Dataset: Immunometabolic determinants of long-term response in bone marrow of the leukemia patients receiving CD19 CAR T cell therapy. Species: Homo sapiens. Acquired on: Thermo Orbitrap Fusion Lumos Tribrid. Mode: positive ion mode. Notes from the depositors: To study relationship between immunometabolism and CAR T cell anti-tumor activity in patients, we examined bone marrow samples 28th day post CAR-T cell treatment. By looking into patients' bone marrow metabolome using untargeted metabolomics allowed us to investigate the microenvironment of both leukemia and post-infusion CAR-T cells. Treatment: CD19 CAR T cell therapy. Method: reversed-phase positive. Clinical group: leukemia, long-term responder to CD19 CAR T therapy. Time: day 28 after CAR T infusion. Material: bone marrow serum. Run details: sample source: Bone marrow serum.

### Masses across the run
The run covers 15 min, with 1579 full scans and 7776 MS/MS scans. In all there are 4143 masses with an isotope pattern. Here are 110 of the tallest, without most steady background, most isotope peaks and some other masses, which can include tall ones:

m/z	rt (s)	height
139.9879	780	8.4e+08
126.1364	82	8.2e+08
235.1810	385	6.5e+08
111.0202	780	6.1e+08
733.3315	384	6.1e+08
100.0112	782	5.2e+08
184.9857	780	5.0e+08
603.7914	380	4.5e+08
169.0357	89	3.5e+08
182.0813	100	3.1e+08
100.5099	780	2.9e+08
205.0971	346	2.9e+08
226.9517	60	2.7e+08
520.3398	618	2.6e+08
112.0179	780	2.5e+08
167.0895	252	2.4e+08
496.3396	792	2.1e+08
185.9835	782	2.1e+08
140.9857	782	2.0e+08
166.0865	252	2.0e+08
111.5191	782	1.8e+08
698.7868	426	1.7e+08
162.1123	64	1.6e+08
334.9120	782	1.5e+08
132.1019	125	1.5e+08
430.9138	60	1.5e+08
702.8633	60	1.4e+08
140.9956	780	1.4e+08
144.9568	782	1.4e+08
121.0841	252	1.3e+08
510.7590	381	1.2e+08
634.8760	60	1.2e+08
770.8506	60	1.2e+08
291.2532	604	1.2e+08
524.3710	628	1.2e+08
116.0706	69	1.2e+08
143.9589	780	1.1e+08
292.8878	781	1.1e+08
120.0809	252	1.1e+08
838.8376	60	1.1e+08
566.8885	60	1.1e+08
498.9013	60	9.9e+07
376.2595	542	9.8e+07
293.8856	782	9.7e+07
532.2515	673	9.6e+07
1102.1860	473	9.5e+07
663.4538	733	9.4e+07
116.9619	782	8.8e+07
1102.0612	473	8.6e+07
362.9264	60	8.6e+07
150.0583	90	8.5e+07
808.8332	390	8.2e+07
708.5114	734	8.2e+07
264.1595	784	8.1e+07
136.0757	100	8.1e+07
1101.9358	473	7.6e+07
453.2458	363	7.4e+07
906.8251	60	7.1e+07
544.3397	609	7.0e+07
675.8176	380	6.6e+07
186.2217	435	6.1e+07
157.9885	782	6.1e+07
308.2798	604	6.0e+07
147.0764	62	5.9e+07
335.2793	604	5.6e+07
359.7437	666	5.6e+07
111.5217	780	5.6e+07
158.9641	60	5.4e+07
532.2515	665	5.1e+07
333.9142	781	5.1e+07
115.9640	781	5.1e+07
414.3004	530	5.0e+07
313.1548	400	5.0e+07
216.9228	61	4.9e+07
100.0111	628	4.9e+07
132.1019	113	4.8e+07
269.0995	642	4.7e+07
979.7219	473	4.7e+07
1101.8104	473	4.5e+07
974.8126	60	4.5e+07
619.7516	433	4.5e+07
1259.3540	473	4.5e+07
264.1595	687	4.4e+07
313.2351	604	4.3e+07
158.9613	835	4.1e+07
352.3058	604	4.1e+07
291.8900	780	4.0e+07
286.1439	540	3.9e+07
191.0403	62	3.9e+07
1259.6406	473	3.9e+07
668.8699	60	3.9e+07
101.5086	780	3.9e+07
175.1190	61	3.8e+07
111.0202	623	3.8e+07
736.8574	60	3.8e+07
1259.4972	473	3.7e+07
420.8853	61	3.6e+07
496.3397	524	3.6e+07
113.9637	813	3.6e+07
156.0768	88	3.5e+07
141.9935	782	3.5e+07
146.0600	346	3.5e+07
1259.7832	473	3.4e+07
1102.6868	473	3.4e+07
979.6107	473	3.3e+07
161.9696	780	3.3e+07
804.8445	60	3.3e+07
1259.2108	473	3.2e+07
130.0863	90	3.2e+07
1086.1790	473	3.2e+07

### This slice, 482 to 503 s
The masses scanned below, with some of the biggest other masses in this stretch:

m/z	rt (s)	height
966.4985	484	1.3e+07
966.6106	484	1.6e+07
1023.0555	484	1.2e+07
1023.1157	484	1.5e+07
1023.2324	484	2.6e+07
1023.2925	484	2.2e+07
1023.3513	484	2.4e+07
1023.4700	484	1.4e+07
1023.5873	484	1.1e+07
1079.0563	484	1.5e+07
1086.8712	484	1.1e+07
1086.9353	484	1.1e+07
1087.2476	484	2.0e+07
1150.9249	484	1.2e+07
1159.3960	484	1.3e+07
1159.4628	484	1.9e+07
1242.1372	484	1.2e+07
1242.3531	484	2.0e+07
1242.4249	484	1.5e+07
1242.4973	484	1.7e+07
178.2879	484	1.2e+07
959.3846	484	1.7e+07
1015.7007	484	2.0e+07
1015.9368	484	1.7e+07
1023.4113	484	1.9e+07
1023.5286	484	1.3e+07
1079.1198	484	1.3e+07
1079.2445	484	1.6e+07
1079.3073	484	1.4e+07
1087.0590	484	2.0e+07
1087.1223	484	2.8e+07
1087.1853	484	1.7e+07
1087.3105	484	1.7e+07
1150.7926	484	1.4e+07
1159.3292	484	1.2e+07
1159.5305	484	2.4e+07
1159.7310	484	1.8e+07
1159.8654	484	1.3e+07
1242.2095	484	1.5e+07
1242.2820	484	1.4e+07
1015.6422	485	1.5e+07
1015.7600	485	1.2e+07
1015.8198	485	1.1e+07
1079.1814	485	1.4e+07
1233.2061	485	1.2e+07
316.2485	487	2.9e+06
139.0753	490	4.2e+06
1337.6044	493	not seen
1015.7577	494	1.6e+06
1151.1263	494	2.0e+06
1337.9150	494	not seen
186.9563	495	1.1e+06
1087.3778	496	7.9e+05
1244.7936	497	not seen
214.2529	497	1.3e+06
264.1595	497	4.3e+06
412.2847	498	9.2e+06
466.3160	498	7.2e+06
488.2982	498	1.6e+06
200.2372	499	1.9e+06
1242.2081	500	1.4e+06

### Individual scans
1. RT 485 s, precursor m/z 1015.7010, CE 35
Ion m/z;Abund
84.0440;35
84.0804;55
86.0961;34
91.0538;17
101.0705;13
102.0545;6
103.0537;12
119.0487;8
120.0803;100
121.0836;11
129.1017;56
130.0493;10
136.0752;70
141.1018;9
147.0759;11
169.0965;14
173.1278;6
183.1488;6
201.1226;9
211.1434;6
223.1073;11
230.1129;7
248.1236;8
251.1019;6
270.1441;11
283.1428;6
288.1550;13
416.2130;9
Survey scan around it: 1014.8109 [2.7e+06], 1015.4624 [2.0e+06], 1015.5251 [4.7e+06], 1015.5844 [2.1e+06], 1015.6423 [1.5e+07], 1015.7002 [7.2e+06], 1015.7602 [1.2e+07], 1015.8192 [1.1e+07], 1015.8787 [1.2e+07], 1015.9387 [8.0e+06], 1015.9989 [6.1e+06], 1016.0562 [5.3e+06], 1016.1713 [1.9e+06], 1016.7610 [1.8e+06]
Fragments with one fitting formula: 173.1278 C8H17N2O2+, 169.0965 C8H13N2O2+, 147.0759 C5H11N2O3+, 141.1018 C7H13N2O+, 136.0752 C8H10NO+, 130.0493 C5H8NO3+, 129.1017 C6H13N2O+, 120.0803 C8H10N+, 103.0537 C8H7+, 102.0545 C4H8NO2+, 101.0705 C4H9N2O+, 91.0538 C7H7+, 86.0961 C5H12N+, 84.0804 C5H10N+, 84.0440 C4H6NO+. Often a marker: 136.0752 (tyrosine immonium), 120.0803 (phenylalanine immonium), 91.0538 (benzyl or tropylium); isomers are possible. The spectrum may be mixed.

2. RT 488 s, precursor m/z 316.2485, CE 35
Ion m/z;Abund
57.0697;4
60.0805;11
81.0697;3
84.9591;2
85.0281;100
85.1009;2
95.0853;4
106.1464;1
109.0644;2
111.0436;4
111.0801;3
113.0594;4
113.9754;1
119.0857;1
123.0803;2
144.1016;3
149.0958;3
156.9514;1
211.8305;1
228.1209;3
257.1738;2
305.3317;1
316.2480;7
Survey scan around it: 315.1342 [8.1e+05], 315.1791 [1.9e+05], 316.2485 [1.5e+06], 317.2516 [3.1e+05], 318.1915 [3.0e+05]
Level 3: CAR 10:0 | C17H33NO4 | [M+H]+. The spectrum gives chain length, not branching or attachment site.
Peaks: m/z 60.0805 C3H10N+; m/z 85.0281 C4H5O2+; m/z 111.0436 C6H7O2+; m/z 113.0594 C6H9O2+; m/z 316.2480 precursor

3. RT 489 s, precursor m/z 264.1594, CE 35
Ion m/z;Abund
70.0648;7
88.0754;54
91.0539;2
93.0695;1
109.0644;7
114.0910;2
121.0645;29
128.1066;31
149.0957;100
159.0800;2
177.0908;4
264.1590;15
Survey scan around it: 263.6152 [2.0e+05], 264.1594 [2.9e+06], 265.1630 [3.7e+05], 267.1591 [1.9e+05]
The ion is C15H22NO3+. Class: Organooxygen compounds.
Peaks: m/z 70.0648 C4H8N+; m/z 88.0754 C4H10NO+; m/z 109.0644 C7H9O+; m/z 121.0645 C8H9O+; m/z 128.1066 C7H14NO+; m/z 149.0957 C10H13O+; m/z 264.1590 precursor

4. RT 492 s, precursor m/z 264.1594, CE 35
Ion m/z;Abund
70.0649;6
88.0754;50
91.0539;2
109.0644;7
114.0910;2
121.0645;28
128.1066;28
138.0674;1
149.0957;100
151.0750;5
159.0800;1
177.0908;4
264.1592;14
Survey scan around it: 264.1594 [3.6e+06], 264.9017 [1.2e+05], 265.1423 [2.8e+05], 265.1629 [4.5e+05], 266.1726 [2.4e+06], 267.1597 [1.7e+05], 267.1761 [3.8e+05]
The ion is C15H22NO3+. Class: Organooxygen compounds.
Peaks: m/z 70.0649 C4H8N+; m/z 88.0754 C4H10NO+; m/z 109.0644 C7H9O+; m/z 121.0645 C8H9O+; m/z 128.1066 C7H14NO+; m/z 149.0957 C10H13O+; m/z 151.0750 C9H11O2+; m/z 264.1592 precursor

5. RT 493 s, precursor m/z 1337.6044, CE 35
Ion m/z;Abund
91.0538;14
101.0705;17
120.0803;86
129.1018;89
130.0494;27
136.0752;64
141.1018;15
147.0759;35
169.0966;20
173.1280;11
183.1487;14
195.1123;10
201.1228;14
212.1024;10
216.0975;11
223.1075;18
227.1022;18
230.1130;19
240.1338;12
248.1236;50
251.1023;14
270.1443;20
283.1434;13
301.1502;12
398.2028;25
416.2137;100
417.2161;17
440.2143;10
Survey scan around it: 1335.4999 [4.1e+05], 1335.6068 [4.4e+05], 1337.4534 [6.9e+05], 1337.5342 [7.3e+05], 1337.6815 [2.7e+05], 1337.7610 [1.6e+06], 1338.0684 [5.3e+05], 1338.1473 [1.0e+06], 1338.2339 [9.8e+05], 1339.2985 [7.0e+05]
Fragments with one fitting formula: 173.1280 C8H17N2O2+, 169.0966 C8H13N2O2+, 147.0759 C5H11N2O3+, 141.1018 C7H13N2O+, 136.0752 C8H10NO+, 130.0494 C5H8NO3+, 129.1018 C6H13N2O+, 120.0803 C8H10N+, 101.0705 C4H9N2O+, 91.0538 C7H7+. Often a marker: 136.0752 (tyrosine immonium), 120.0803 (phenylalanine immonium); isomers are possible.

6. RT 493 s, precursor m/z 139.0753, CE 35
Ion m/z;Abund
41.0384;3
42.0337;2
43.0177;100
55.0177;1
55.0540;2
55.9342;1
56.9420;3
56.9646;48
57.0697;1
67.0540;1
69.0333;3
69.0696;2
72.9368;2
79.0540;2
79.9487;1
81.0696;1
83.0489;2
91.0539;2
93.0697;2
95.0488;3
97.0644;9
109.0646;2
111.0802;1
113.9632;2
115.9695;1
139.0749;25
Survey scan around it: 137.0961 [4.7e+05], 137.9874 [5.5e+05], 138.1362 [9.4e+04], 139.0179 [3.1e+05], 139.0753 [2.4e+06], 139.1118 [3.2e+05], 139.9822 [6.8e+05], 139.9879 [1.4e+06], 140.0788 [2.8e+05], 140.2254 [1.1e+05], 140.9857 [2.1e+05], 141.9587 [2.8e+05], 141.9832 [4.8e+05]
Likely formula C8H10O2 ([M+H]+, ion C8H11O2+).
Peaks: m/z 43.0177 C2H3O+ loss of C6H8O; m/z 97.0644 C6H9O+ loss of C2H2O; m/z 139.0749 precursor
Ranked candidates for C8H10O2 [M+H]+: 3-Acetyl-2,5-dimethylfuran, CC(=O)c1cc(C)oc1C: 36%; 2-Acetyl-3,5-dimethylfuran, CC(=O)c1oc(C)cc1C: 4%; 1-(4-methylfuran-2-yl)propan-2-one, CC(=O)Cc1cc(C)co1: 3%; something else: 57%

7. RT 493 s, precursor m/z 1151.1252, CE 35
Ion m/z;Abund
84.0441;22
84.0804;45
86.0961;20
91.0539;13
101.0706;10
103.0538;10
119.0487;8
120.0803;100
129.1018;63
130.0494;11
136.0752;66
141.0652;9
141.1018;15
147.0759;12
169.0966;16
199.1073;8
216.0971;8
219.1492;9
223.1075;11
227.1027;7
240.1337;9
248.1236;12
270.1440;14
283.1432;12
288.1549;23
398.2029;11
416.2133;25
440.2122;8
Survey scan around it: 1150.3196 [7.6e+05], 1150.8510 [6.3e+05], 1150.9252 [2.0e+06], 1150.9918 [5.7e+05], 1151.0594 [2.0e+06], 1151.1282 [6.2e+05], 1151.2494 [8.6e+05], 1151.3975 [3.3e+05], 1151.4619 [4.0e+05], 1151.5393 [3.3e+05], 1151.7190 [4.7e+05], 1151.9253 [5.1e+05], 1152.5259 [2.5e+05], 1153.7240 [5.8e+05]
Fragments with one fitting formula: 169.0966 C8H13N2O2+, 147.0759 C5H11N2O3+, 141.1018 C7H13N2O+, 141.0652 C6H9N2O2+, 136.0752 C8H10NO+, 130.0494 C5H8NO3+, 129.1018 C6H13N2O+, 120.0803 C8H10N+, 103.0538 C8H7+, 101.0706 C4H9N2O+, 91.0539 C7H7+, 86.0961 C5H12N+, 84.0804 C5H10N+, 84.0441 C4H6NO+. Often a marker: 136.0752 (tyrosine immonium), 120.0803 (phenylalanine immonium), 86.0961 (leucine or isoleucine immonium); isomers are possible. The spectrum may be mixed.

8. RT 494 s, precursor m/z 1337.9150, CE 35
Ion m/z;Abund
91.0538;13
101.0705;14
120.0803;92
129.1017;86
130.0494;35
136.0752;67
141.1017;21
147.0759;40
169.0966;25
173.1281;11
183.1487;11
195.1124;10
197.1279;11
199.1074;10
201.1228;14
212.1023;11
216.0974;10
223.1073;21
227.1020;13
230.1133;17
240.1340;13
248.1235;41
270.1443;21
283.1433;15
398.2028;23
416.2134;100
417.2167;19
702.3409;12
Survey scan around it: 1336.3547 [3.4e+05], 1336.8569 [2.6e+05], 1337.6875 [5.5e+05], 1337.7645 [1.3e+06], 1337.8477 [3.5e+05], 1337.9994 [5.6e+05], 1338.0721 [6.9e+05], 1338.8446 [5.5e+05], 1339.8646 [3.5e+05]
Fragments with one fitting formula: 173.1281 C8H17N2O2+, 169.0966 C8H13N2O2+, 147.0759 C5H11N2O3+, 141.1017 C7H13N2O+, 136.0752 C8H10NO+, 130.0494 C5H8NO3+, 129.1017 C6H13N2O+, 120.0803 C8H10N+, 101.0705 C4H9N2O+, 91.0538 C7H7+. Often a marker: 136.0752 (tyrosine immonium), 120.0803 (phenylalanine immonium); isomers are possible.

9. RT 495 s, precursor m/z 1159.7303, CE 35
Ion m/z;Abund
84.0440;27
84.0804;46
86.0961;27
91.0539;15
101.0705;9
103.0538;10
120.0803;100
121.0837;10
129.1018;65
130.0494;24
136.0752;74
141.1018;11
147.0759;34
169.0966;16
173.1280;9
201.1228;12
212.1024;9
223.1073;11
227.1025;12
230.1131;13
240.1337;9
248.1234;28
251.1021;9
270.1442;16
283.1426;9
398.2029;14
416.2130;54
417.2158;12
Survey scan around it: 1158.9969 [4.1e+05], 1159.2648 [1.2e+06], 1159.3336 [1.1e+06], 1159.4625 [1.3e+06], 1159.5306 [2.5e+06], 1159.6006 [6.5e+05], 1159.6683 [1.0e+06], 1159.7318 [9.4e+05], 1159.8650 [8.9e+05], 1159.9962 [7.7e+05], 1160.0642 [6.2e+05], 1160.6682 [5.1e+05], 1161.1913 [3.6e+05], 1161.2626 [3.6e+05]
Fragments with one fitting formula: 173.1280 C8H17N2O2+, 169.0966 C8H13N2O2+, 147.0759 C5H11N2O3+, 141.1018 C7H13N2O+, 136.0752 C8H10NO+, 130.0494 C5H8NO3+, 129.1018 C6H13N2O+, 120.0803 C8H10N+, 103.0538 C8H7+, 101.0705 C4H9N2O+, 91.0539 C7H7+, 86.0961 C5H12N+, 84.0804 C5H10N+, 84.0440 C4H6NO+. Often a marker: 136.0752 (tyrosine immonium), 120.0803 (phenylalanine immonium), 91.0539 (benzyl or tropylium); isomers are possible. The spectrum may be mixed.

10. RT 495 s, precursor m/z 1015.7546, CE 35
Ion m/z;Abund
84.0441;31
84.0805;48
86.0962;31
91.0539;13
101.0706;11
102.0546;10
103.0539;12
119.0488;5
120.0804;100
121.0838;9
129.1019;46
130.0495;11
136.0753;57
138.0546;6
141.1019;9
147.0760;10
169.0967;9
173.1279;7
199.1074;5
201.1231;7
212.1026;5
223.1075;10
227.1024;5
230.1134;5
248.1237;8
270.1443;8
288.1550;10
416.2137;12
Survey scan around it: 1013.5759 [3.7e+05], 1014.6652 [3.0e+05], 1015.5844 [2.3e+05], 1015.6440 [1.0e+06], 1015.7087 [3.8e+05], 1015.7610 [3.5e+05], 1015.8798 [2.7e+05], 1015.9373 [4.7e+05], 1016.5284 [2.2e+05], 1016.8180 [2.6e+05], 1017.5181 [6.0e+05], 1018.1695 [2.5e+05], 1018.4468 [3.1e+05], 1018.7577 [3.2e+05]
Fragments with one fitting formula: 173.1279 C8H17N2O2+, 169.0967 C8H13N2O2+, 147.0760 C5H11N2O3+, 141.1019 C7H13N2O+, 138.0546 C7H8NO2+, 136.0753 C8H10NO+, 130.0495 C5H8NO3+, 129.1019 C6H13N2O+, 120.0804 C8H10N+, 103.0539 C8H7+, 102.0546 C4H8NO2+, 101.0706 C4H9N2O+, 91.0539 C7H7+, 86.0962 C5H12N+, 84.0805 C5H10N+, 84.0441 C4H6NO+. Often a marker: 136.0753 (tyrosine immonium), 120.0804 (phenylalanine immonium), 86.0962 (leucine or isoleucine immonium); isomers are possible. The spectrum may be mixed.

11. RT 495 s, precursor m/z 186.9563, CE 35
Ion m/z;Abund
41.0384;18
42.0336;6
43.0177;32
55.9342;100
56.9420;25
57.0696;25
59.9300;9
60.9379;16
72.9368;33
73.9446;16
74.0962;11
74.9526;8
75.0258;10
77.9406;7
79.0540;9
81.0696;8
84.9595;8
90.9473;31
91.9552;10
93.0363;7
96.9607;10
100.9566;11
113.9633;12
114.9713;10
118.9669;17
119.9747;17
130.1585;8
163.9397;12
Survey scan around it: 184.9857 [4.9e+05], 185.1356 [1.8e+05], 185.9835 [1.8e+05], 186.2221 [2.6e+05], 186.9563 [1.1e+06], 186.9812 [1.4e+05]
Reads as inorganic or metal-containing ion.

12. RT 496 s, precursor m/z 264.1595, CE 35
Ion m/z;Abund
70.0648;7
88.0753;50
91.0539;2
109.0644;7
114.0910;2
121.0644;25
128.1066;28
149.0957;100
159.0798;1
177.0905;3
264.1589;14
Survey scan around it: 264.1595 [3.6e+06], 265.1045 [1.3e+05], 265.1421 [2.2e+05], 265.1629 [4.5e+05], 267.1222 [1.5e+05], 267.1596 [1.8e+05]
Likely formula C15H21NO3 ([M+H]+, ion C15H22NO3+). Class: Organooxygen compounds.
Peaks: m/z 70.0648 C4H8N+; m/z 88.0753 C4H10NO+; m/z 109.0644 C7H9O+; m/z 121.0644 C8H9O+; m/z 128.1066 C7H14NO+; m/z 149.0957 C10H13O+; m/z 264.1589 precursor
Ranked candidates for C15H21NO3 [M+H]+: 1-(4-methoxyphenyl)-2-methyl-2-morpholin-4-ylpropan-1-one, COc1ccc(C(=O)C(C)(C)N2CCOCC2)cc1: 49%; 1-(3-methoxyphenyl)-2-methyl-2-morpholin-4-ylpropan-1-one, COc1cccc(C(=O)C(C)(C)N2CCOCC2)c1: 26%; something else: 25%

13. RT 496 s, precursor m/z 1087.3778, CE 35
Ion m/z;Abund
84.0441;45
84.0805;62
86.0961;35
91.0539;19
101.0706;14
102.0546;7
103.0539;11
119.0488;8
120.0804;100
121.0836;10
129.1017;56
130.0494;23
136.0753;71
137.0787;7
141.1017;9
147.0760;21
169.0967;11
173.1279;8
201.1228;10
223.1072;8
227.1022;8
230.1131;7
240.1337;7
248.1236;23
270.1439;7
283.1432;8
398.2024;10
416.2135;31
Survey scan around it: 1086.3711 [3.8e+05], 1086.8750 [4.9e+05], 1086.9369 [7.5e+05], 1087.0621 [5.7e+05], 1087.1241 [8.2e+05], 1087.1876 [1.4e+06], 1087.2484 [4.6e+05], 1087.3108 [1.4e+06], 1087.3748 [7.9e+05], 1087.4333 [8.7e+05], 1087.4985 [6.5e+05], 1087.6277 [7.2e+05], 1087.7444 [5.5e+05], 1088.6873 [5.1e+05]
Fragments with one fitting formula: 173.1279 C8H17N2O2+, 169.0967 C8H13N2O2+, 147.0760 C5H11N2O3+, 141.1017 C7H13N2O+, 136.0753 C8H10NO+, 130.0494 C5H8NO3+, 129.1017 C6H13N2O+, 120.0804 C8H10N+, 103.0539 C8H7+, 102.0546 C4H8NO2+, 101.0706 C4H9N2O+, 91.0539 C7H7+, 86.0961 C5H12N+, 84.0805 C5H10N+, 84.0441 C4H6NO+. Often a marker: 136.0753 (tyrosine immonium), 120.0804 (phenylalanine immonium), 91.0539 (benzyl or tropylium); isomers are possible. The spectrum may be mixed.

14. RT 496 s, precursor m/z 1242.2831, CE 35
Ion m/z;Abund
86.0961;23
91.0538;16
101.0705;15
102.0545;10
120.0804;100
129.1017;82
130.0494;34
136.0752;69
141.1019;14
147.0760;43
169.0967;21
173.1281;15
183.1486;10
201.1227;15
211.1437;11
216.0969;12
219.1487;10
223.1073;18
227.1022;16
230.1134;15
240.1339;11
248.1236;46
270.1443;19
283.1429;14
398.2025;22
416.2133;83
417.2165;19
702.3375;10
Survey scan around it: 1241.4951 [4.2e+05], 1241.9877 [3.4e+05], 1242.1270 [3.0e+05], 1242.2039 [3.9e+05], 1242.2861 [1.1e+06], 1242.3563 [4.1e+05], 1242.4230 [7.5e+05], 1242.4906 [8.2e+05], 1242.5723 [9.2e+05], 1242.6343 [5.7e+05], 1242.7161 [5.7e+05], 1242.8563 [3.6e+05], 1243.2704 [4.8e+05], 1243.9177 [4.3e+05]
Fragments with one fitting formula: 173.1281 C8H17N2O2+, 169.0967 C8H13N2O2+, 147.0760 C5H11N2O3+, 141.1019 C7H13N2O+, 136.0752 C8H10NO+, 130.0494 C5H8NO3+, 129.1017 C6H13N2O+, 120.0804 C8H10N+, 102.0545 C4H8NO2+, 101.0705 C4H9N2O+, 91.0538 C7H7+, 86.0961 C5H12N+. Often a marker: 136.0752 (tyrosine immonium), 120.0804 (phenylalanine immonium), 91.0538 (benzyl or tropylium); isomers are possible. The spectrum may be mixed.

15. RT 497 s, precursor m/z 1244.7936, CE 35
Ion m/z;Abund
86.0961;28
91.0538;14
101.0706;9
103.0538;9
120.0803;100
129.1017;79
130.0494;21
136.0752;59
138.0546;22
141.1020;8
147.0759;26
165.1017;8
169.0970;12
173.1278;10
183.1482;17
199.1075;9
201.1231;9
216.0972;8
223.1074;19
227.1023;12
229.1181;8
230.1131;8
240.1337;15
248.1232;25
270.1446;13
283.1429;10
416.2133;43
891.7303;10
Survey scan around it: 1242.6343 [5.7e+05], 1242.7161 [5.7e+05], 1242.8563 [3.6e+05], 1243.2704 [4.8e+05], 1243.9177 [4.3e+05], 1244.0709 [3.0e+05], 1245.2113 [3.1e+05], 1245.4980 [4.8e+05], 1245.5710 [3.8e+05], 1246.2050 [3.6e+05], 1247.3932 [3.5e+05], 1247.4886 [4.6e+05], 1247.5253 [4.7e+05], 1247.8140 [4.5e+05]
Fragments with one fitting formula: 173.1278 C8H17N2O2+, 169.0970 C8H13N2O2+, 165.1017 C9H13N2O+, 147.0759 C5H11N2O3+, 141.1020 C7H13N2O+, 138.0546 C7H8NO2+, 136.0752 C8H10NO+, 130.0494 C5H8NO3+, 129.1017 C6H13N2O+, 120.0803 C8H10N+, 103.0538 C8H7+, 101.0706 C4H9N2O+, 91.0538 C7H7+, 86.0961 C5H12N+. Often a marker: 136.0752 (tyrosine immonium), 120.0803 (phenylalanine immonium), 86.0961 (leucine or isoleucine immonium); isomers are possible.

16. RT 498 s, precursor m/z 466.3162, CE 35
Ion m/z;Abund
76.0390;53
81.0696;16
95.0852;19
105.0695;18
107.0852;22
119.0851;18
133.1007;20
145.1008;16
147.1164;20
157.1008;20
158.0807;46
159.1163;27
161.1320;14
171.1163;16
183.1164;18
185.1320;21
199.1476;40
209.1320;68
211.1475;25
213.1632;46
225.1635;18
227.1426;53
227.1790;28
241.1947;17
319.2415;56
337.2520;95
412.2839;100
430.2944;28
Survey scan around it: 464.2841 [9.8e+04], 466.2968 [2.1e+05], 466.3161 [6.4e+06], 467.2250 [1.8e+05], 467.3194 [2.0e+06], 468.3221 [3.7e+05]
Level 2: glycocholic acid | C26H43NO6 | [M+H]+ | CC(CCC(=O)NCC(=O)O)C1CCC2C3C(O)CC4CC(O)CCC4(C)C3CC(O)C12C Isomers are not excluded. Compound class: Lipids and lipid-like molecules > Steroids and steroid derivatives.
Peaks: m/z 76.0390 C2H6NO2+; m/z 81.0696 C6H9+; m/z 95.0852 C7H11+; m/z 105.0695 C8H9+; m/z 107.0852 C8H11+; m/z 119.0851 C9H11+; m/z 133.1007 C10H13+; m/z 145.1008 C11H13+; m/z 147.1164 C11H15+; m/z 157.1008 C12H13+; m/z 158.0807 C7H12NO3+; m/z 159.1163 C12H15+; m/z 161.1320 C12H17+; m/z 171.1163 C13H15+; m/z 183.1164 C14H15+; m/z 185.1320 C14H17+; m/z 199.1476 C15H19+; m/z 209.1320 C16H17+; m/z 211.1475 C16H19+; m/z 213.1632 C16H21+; m/z 225.1635 C17H21+; m/z 227.1426 C16H19O+; m/z 227.1790 C17H23+; m/z 241.1947 C18H25+; m/z 319.2415 C24H31+; m/z 337.2520 C24H33O+; m/z 412.2839 C26H38NO3+ loss of 3 H2O; m/z 430.2944 C26H40NO4+ loss of 2 H2O

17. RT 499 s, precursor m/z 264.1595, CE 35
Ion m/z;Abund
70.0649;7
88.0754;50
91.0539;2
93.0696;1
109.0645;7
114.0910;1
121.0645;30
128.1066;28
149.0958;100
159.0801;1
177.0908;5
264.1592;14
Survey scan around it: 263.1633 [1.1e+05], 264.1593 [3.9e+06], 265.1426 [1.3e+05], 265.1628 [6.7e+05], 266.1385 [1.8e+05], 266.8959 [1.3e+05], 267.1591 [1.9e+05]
The ion is C15H22NO3+. Class: Organooxygen compounds.
Peaks: m/z 70.0649 C4H8N+; m/z 88.0754 C4H10NO+; m/z 109.0645 C7H9O+; m/z 121.0645 C8H9O+; m/z 128.1066 C7H14NO+; m/z 149.0958 C10H13O+; m/z 177.0908 C11H13O2+ loss of C4H9NO; m/z 264.1592 precursor

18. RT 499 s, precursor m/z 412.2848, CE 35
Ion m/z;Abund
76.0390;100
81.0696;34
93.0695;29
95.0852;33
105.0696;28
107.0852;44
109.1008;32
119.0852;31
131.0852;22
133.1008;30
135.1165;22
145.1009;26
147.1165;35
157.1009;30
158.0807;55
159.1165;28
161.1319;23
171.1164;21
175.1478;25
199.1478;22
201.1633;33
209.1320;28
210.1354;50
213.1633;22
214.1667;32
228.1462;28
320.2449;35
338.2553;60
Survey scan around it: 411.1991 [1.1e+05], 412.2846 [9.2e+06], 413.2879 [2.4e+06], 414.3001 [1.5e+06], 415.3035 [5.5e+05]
Comes out with scan 16, whose fragments include this mass, so it may be a piece broken off in the ion source. Going by this scan only: The ion is C26H38NO3+. Another ion of the same compound would help confirm this.
Peaks: m/z 76.0390 C2H6NO2+; m/z 81.0696 C6H9+; m/z 93.0695 C7H9+; m/z 95.0852 C7H11+; m/z 105.0696 C8H9+; m/z 107.0852 C8H11+; m/z 109.1008 C8H13+; m/z 119.0852 C9H11+; m/z 131.0852 C10H11+; m/z 133.1008 C10H13+; m/z 135.1165 C10H15+; m/z 145.1009 C11H13+; m/z 147.1165 C11H15+; m/z 157.1009 C12H13+; m/z 158.0807 C7H12NO3+; m/z 159.1165 C12H15+; m/z 161.1319 C12H17+; m/z 171.1164 C13H15+; m/z 175.1478 C13H19+; m/z 199.1478 C15H19+; m/z 201.1633 C15H21+; m/z 209.1320 C16H17+; m/z 213.1633 C16H21+

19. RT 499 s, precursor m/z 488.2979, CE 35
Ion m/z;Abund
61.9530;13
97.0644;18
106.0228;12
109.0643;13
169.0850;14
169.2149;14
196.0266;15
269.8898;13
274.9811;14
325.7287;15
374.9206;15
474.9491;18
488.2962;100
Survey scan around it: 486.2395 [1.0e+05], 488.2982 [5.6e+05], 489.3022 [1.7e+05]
Elutes with scan 16, and the two masses fit one molecule, C26H43NO6, as [M+H]+ there and [M+Na]+ here. The ion is then C26H43NNaO6+.

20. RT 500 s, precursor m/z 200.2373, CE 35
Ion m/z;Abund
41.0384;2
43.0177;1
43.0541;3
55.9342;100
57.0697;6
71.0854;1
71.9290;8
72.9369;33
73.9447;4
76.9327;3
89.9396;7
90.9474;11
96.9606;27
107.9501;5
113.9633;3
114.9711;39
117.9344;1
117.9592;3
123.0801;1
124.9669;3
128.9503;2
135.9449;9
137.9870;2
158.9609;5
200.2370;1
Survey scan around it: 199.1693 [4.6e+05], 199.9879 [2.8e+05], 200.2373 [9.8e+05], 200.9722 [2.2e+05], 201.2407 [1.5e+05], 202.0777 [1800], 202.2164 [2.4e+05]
Reads as inorganic or metal-containing ion.

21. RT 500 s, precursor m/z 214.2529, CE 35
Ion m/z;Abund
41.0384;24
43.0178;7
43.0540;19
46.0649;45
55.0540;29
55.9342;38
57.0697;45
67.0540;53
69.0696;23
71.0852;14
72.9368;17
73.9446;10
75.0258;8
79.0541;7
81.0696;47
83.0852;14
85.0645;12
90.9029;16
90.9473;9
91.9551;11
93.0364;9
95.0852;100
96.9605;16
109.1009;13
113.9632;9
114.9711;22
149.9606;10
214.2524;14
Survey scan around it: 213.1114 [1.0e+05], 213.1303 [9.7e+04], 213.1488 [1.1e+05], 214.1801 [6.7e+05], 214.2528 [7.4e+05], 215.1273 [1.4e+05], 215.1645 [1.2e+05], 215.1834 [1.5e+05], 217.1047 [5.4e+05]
Likely formula C14H31N ([M+H]+, ion C14H32N+).

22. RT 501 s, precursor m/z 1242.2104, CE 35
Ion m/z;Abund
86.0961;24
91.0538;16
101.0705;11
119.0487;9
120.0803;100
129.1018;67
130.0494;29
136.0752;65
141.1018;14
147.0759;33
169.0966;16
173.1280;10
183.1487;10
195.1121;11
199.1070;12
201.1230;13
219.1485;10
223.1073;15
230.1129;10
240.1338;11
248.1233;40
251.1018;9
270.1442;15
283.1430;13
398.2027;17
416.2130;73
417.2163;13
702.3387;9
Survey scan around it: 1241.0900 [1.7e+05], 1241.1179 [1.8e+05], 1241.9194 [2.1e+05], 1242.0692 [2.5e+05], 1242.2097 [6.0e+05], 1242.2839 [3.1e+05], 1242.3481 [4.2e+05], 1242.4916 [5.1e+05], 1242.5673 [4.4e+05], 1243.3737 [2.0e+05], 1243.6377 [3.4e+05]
Fragments with one fitting formula: 173.1280 C8H17N2O2+, 169.0966 C8H13N2O2+, 147.0759 C5H11N2O3+, 141.1018 C7H13N2O+, 136.0752 C8H10NO+, 130.0494 C5H8NO3+, 129.1018 C6H13N2O+, 120.0803 C8H10N+, 101.0705 C4H9N2O+, 91.0538 C7H7+, 86.0961 C5H12N+. Often a marker: 136.0752 (tyrosine immonium), 120.0803 (phenylalanine immonium), 91.0538 (benzyl or tropylium); isomers are possible. The spectrum may be mixed.

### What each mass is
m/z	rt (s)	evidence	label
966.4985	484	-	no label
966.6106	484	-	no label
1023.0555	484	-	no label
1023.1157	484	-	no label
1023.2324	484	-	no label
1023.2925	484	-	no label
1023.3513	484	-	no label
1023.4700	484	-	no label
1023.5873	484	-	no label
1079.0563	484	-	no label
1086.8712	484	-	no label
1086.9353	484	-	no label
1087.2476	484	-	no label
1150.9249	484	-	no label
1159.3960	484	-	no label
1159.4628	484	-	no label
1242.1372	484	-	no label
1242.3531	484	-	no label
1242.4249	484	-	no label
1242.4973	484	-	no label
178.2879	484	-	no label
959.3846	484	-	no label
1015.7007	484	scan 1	no label
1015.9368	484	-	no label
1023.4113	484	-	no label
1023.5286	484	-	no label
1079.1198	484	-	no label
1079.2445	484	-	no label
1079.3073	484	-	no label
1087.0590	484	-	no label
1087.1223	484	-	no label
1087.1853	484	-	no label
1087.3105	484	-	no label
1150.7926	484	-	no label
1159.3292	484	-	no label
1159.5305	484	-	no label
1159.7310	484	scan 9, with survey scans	probably an isotope peak of 1159.3960
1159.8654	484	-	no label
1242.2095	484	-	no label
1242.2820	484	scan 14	no label
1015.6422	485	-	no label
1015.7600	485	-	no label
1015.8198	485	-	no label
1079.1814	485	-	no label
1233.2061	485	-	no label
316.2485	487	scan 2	CAR 10:0, C17H33NO4 [M+H]+
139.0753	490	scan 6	probably C8H10O2 [M+H]+
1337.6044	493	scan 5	no label
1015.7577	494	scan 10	no label
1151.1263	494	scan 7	no label
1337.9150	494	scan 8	no label
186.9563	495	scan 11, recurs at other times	probably an inorganic or metal-containing ion (perhaps background, or a peak's tail)
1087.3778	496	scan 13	no label
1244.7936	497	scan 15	no label
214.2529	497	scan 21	probably C14H31N [M+H]+
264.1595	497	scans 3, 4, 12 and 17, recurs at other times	probably C15H21NO3 [M+H]+ (perhaps background, or a peak's tail)
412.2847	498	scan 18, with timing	C26H38NO3+, probably an in-source fragment of the molecule that gives 466.3160 (putatively glycocholic acid)
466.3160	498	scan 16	putatively glycocholic acid, C26H43NO6 [M+H]+
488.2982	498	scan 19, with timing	probably [M+Na]+ of the molecule that gives 466.3160 (putatively glycocholic acid)
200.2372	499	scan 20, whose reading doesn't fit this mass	no label
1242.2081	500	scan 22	no label

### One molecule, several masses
- At 498 s, 3 masses probably come from one molecule, putatively glycocholic acid (C26H43NO6): 466.3160 [M+H]+, 488.2982 [M+Na]+ and 412.2847 fragment.